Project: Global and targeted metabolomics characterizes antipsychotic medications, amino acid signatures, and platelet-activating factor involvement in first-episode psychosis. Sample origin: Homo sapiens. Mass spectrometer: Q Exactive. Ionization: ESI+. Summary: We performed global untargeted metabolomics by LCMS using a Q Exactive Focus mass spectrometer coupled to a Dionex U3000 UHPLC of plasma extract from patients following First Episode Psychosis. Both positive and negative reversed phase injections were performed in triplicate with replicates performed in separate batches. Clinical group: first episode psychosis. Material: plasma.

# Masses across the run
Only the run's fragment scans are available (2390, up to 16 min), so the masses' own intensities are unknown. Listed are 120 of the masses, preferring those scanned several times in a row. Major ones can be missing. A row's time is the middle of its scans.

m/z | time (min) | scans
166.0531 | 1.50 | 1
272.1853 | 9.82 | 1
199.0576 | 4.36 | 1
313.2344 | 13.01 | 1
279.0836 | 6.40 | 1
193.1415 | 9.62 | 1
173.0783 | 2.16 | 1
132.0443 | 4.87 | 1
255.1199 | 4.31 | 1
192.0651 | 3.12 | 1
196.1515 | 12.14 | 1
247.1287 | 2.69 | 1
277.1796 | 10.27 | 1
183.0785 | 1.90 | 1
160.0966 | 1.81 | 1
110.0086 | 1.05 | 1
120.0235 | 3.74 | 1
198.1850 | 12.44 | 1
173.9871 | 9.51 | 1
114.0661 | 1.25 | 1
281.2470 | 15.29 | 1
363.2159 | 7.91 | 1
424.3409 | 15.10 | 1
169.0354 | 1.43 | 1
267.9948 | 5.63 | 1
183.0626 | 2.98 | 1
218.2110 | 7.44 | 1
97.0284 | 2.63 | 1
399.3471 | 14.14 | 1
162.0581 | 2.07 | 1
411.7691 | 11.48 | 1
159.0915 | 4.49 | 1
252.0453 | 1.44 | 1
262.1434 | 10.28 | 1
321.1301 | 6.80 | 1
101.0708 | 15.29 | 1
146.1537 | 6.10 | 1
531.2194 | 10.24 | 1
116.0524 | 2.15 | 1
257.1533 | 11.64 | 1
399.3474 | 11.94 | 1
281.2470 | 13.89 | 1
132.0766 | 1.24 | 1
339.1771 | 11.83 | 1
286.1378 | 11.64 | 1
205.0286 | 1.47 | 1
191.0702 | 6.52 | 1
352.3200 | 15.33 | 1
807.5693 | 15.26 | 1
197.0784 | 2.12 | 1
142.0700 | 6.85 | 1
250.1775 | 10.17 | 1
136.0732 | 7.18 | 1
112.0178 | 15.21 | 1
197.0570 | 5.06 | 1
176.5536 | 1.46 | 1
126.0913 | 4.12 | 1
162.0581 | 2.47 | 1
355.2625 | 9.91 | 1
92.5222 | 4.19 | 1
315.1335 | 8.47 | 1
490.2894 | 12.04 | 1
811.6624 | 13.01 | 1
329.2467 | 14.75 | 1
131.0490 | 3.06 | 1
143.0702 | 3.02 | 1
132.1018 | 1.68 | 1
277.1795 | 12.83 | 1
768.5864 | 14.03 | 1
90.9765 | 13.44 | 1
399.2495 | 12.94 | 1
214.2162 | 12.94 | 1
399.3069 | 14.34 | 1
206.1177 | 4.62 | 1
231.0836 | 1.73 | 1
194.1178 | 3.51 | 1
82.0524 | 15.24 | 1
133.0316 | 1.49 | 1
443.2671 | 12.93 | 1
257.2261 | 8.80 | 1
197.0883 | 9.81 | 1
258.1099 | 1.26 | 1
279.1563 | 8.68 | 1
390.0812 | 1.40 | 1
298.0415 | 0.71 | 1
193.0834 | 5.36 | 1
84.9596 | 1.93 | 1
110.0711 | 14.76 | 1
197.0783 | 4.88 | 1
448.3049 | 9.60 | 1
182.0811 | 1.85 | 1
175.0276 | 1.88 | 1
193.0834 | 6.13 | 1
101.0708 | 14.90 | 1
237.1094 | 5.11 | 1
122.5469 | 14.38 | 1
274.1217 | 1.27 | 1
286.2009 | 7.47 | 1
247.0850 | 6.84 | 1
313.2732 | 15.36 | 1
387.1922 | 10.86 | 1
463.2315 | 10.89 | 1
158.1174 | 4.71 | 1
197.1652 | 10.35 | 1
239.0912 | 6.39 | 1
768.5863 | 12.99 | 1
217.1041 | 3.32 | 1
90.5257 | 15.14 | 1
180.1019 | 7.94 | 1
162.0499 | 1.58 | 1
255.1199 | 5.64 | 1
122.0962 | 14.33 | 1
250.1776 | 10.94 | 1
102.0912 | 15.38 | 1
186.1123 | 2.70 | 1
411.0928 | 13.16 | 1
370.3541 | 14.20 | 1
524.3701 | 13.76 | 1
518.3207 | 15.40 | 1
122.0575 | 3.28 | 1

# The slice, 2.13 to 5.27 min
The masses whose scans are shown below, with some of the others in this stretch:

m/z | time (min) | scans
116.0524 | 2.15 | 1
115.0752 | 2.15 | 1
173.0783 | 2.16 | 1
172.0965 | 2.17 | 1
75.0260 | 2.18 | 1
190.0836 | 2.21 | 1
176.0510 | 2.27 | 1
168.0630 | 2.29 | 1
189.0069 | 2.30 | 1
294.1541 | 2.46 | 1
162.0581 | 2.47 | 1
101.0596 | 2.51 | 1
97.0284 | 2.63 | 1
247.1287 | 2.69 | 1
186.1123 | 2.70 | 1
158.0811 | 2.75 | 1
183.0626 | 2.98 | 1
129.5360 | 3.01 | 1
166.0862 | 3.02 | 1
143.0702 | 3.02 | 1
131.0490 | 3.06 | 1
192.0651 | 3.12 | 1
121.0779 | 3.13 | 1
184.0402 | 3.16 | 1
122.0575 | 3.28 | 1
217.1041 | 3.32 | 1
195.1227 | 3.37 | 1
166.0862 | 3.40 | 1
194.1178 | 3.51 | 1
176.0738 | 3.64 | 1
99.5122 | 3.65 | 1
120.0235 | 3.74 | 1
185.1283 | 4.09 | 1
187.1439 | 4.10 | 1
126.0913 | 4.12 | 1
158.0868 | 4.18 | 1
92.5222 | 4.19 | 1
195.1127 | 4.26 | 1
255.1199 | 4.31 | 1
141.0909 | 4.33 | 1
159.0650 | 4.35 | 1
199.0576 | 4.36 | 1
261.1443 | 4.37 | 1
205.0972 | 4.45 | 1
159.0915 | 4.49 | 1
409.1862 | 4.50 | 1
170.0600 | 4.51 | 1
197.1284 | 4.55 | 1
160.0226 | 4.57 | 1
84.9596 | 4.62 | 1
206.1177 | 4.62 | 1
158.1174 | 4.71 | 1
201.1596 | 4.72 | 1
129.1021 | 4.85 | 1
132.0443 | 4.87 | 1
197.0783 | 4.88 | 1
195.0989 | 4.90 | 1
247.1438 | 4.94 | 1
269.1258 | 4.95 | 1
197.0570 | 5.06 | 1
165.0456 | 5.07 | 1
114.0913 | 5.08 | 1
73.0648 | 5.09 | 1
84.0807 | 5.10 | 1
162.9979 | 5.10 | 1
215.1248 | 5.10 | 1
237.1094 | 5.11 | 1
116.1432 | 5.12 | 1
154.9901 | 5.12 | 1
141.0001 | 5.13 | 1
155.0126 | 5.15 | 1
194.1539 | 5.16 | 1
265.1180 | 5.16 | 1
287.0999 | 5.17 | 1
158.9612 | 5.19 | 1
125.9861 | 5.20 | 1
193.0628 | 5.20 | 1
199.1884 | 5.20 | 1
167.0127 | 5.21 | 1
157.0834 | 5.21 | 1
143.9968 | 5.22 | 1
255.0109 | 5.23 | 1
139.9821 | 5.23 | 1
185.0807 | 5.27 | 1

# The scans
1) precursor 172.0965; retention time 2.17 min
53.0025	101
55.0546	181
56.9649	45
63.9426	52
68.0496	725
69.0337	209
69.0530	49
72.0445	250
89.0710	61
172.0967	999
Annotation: Fragments: 72.0445 C3H6NO+, 69.0337 C4H5O+, 68.0496 C4H6N+, 55.0546 C4H7+, 53.0025 C3HO+. Ion formula C8H14NO3+; adduct and structure open.

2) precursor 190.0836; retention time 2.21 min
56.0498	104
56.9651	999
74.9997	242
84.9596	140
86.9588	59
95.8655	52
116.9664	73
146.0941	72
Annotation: Ion formula probably C9H13NNaO2+. Another ion of the same compound would help confirm this. Much of the strong signal is not assigned to this ion.

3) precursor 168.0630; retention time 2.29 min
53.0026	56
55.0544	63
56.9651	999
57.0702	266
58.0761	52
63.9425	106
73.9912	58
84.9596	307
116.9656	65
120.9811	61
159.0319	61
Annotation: Ion formula probably C6H11NNaO3+. Another ion of the same compound would help confirm this. Much of the strong signal is not assigned to this ion.

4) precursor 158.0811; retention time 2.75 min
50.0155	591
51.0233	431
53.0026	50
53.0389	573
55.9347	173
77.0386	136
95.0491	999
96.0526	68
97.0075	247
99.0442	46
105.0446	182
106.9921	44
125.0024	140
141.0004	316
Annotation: Ion formula C7H12NO3+; adduct and structure open.

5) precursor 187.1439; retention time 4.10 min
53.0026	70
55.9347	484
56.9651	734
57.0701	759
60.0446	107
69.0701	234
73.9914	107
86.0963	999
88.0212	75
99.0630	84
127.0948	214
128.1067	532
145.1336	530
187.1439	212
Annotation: Assigned ions: 86.0963 C5H12N+, 57.0701 C4H9+. Likely formula C9H18N2O2 ([M+H]+, ion C9H19N2O2+).
Structure candidates for C9H18N2O2 [M+H]+, most likely first: N-(5-acetamidopentyl)acetamide, CC(=O)NCCCCCNC(C)=O 33%; none of these 67%

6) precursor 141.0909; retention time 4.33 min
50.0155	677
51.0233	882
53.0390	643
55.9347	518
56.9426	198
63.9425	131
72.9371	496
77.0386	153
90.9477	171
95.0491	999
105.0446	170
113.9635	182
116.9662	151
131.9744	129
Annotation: Assigned ions: 95.0491 C6H7O+, 51.0233 C4H3+. Ion formula C8H13O2+; adduct and structure open.

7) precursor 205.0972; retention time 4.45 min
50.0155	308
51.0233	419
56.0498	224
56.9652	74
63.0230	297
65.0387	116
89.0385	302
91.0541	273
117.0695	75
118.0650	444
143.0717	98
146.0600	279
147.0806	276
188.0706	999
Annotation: Assigned ions: 188.0706 C11H10NO2+, 118.0650 C8H8N+. Ion formula C11H13N2O2+; adduct and structure open.

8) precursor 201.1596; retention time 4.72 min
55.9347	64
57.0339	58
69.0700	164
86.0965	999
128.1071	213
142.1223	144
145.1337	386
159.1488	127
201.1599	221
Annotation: Losses: C2H2O (ketene) to 159.1488. C10H20N2O2, [M+H]+, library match (level 2). SMILES CCC(=O)NCCCCCNC(C)=O

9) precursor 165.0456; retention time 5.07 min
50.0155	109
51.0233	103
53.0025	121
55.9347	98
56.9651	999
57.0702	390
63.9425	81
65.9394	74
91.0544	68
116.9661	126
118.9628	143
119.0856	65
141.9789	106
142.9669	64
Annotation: By mass alone: 91.0544 C7H7+, 51.0233 C4H3+.

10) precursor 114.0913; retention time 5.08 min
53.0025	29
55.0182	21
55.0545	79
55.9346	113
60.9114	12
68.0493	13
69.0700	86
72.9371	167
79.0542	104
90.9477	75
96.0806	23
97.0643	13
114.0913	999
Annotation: Neutral losses: H2O to 96.0806, H2O + NH3 to 79.0542, CH3NO to 69.0700, C3H9N to 55.0182. Fragment formulas: 79.0542 C6H7+, 69.0700 C5H9+, 55.0545 C4H7+. Ion formula C6H12NO+; adduct and structure open.

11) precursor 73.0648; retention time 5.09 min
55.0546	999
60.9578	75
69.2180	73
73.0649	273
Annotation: Neutral losses: H2O to 55.0546. Likely formula C4H8O ([M+H]+, ion C4H9O+).
Structure candidates for C4H8O [M+H]+, most likely first: Tetrahydrofuran, C1CCOC1 34%; Butanone, CCC(C)=O 8%; 2-methylpropanal, CC(C)C=O 6%; Cyclobutanol, OC1CCC1 3%; none of these 49%

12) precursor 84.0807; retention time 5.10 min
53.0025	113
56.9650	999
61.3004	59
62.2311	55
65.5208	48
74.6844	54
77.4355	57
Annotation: Ion formula C5H10N+; adduct and structure open. This scan alone may not settle the call. Much of the strong signal is not assigned to this ion.

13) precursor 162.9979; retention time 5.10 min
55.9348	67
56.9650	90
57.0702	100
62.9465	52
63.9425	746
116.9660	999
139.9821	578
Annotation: Reads as inorganic or metal-containing ion.

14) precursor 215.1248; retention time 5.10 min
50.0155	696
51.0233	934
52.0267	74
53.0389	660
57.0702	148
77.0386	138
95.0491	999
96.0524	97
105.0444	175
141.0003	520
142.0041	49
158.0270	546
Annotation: Tentative formulas, best first: C9H20NaO4+ 0.80; C7H15N6O2+ 0.17. Top candidate: [M+Na]+ of C9H20O4. Under C9H20NaO4+: peaks explained: 95.0491 C6H7O+, 53.0389 C4H5+, 51.0233 C4H3+.

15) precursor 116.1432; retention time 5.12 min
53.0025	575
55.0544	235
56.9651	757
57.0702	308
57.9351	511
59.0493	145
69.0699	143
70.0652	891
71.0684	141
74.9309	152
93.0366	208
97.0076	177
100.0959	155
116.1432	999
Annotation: Neutral losses: C3H9N to 57.0702. By mass alone: 57.0702 C4H9+.

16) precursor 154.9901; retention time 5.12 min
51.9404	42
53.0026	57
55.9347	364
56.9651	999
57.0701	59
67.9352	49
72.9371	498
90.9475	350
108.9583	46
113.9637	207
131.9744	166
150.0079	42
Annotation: Reads as inorganic or metal-containing ion.

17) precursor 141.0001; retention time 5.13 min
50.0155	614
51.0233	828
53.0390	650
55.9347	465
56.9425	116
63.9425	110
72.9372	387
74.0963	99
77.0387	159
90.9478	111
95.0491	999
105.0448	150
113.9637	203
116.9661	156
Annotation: Ion formula C6H5O2S+; adduct and structure open. Much of the strong signal is not assigned to this ion.

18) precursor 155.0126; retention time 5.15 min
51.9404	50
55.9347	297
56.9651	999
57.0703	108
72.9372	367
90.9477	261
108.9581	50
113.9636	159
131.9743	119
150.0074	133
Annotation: Reads as inorganic or metal-containing ion.

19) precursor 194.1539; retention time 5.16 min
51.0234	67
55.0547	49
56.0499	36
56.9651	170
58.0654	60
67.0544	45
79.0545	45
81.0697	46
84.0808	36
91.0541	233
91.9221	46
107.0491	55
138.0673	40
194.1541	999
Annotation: Ion formula probably C12H20NO+.

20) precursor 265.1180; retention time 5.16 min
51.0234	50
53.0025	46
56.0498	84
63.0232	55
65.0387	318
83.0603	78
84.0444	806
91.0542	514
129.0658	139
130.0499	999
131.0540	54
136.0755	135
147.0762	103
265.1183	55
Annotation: Level 2: Phenylacetylglutamine | C13H16N2O4 | [M+H]+ | N=C(O)CCC(N=C(O)Cc1ccccc1)C(=O)O

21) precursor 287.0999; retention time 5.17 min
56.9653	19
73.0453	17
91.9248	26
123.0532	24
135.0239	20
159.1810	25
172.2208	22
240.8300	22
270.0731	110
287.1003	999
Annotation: Appears at about the same time as scan 20, and together they fit one molecule, C13H16N2O4, as [M+H]+ there and [M+Na]+ here. The ion is then C13H16N2NaO4+.

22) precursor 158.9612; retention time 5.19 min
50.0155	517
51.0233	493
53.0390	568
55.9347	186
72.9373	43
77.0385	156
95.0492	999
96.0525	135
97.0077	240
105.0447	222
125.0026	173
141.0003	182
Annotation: Reads as iron adduct ion (FeC3H5NO3+). This scan alone may not settle the call.

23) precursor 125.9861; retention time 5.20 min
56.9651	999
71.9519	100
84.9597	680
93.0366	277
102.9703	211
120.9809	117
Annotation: Reads as inorganic or metal-containing ion.

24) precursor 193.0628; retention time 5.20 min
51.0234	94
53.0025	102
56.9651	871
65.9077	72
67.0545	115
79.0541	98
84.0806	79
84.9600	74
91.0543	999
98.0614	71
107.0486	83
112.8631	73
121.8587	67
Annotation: By mass alone: 91.0543 C7H7+, 84.0806 C5H10N+, 79.0541 C6H7+, 67.0545 C5H7+, 51.0234 C4H3+.

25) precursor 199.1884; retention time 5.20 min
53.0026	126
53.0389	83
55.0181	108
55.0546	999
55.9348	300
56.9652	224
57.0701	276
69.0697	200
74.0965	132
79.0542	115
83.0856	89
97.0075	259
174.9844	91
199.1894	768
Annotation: Likely formula C12H23NO ([M+H]+, ion C12H24NO+). What was isolated is the M+1 isotope of that ion.

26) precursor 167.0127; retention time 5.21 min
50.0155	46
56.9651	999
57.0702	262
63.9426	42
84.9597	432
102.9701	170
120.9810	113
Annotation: Reads as inorganic or metal-containing ion.

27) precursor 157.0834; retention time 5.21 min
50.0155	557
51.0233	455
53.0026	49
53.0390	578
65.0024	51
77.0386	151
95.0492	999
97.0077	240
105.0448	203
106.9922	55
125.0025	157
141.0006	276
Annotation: Ion formula probably C6H14NaO3+. The call may need more than this one scan.

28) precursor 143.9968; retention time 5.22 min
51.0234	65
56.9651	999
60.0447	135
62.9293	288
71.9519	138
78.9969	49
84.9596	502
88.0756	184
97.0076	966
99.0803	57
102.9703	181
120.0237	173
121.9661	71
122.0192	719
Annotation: No confident match or formula.

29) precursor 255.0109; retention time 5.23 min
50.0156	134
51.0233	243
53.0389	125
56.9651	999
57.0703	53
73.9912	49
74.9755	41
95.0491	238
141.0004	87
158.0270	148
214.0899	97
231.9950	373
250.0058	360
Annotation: By mass alone: 53.0389 C4H5+, 51.0233 C4H3+.

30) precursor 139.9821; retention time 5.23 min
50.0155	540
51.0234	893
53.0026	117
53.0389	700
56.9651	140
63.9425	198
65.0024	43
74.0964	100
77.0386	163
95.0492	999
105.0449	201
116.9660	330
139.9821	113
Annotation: No confident match or formula.

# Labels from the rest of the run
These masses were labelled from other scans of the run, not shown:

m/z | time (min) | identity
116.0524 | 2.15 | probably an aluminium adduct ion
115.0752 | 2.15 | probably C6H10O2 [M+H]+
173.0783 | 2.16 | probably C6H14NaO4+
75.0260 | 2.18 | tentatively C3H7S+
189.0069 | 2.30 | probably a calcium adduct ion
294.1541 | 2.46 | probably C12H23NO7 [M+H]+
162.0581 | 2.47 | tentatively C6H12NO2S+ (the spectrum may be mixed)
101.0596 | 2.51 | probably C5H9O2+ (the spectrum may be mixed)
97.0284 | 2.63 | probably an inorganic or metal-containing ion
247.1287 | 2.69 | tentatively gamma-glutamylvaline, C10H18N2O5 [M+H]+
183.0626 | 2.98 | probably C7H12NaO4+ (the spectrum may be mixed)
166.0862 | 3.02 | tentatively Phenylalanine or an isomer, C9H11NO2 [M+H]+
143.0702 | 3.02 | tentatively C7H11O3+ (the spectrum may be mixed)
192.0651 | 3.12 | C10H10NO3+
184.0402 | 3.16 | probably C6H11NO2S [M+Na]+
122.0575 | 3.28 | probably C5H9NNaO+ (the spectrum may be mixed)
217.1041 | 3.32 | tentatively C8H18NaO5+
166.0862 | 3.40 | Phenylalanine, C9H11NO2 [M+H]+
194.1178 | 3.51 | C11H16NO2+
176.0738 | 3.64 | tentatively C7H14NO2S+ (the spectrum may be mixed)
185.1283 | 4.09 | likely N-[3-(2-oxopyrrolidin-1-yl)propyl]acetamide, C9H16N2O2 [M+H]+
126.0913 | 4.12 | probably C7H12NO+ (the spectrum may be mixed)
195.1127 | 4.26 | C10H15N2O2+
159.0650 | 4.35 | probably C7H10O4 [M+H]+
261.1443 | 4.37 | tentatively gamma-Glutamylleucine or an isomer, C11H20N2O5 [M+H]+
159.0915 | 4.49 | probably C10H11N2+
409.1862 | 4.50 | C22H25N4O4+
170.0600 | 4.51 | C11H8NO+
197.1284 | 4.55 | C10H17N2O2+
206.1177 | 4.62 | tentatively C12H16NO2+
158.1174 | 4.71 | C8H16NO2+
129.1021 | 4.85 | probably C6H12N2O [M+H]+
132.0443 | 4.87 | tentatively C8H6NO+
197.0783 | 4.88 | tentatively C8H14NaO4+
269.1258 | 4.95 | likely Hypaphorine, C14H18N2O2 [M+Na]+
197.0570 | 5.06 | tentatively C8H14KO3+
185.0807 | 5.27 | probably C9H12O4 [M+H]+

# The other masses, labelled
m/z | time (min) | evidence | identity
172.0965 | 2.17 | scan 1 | C8H14NO3+
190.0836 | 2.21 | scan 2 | tentatively C9H13NNaO2+ (the spectrum may be mixed)
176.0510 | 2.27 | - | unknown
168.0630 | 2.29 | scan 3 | tentatively C6H11NNaO3+ (the spectrum may be mixed)
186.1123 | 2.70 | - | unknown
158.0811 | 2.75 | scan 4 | C7H12NO3+
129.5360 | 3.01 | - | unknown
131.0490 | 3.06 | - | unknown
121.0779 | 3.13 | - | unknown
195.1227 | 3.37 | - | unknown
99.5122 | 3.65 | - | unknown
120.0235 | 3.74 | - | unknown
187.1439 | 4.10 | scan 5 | probably C9H18N2O2 [M+H]+
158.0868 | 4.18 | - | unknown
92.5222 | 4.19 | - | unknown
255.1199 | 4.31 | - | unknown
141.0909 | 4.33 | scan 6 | C8H13O2+
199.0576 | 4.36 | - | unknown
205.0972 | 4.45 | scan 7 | C11H13N2O2+
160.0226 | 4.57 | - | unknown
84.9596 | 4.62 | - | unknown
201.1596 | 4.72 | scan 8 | putatively CCC(=O)NCCCCCNC(C)=O, C10H20N2O2 [M+H]+
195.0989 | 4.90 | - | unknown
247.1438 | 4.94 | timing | probably [M+H]+ of the molecule that gives 269.1258 (likely Hypaphorine)
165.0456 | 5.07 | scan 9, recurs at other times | unknown (perhaps background, or a peak's tail)
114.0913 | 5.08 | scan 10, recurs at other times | probably C6H12NO+ (perhaps background, or a peak's tail)
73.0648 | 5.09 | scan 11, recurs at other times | probably C4H8O [M+H]+ (perhaps background, or a peak's tail)
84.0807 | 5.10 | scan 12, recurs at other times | probably C5H10N+ (the spectrum may be mixed) (perhaps background, or a peak's tail)
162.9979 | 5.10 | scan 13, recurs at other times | probably an inorganic or metal-containing ion (perhaps background, or a peak's tail)
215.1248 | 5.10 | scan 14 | unknown
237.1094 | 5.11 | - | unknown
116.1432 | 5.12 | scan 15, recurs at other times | unknown (perhaps background, or a peak's tail)
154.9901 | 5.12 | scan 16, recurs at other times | probably an inorganic or metal-containing ion (perhaps background, or a peak's tail)
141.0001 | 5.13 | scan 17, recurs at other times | probably C6H5O2S+ (the spectrum may be mixed) (perhaps background, or a peak's tail)
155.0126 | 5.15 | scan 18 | probably an inorganic or metal-containing ion
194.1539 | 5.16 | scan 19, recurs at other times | tentatively C12H20NO+ (perhaps background, or a peak's tail)
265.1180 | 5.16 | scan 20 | putatively Phenylacetylglutamine, C13H16N2O4 [M+H]+
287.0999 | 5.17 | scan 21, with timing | probably [M+Na]+ of the molecule that gives 265.1180 (putatively Phenylacetylglutamine)
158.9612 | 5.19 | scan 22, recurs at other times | probably an iron adduct ion (perhaps background, or a peak's tail)
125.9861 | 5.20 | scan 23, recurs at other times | probably an inorganic or metal-containing ion (perhaps background, or a peak's tail)
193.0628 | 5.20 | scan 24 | unknown
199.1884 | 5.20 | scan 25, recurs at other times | perhaps an isotope peak of C12H24NO+ (perhaps background, or a peak's tail)
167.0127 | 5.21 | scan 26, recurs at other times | probably an inorganic or metal-containing ion (perhaps background, or a peak's tail)
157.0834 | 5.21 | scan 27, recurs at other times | tentatively C6H14NaO3+ (perhaps background, or a peak's tail)
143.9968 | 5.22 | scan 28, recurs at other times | unknown (perhaps background, or a peak's tail)
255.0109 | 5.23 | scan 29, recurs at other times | unknown (perhaps background, or a peak's tail)
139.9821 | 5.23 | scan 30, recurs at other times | unknown (perhaps background, or a peak's tail)

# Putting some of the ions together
- At 4.95 min, 2 masses probably come from one molecule, likely Hypaphorine (C14H18N2O2): 269.1258 [M+Na]+ and 247.1438 [M+H]+.
- At 5.16 min, 2 masses probably come from one molecule, putatively Phenylacetylglutamine (C13H16N2O4): 265.1180 [M+H]+ and 287.0999 [M+Na]+.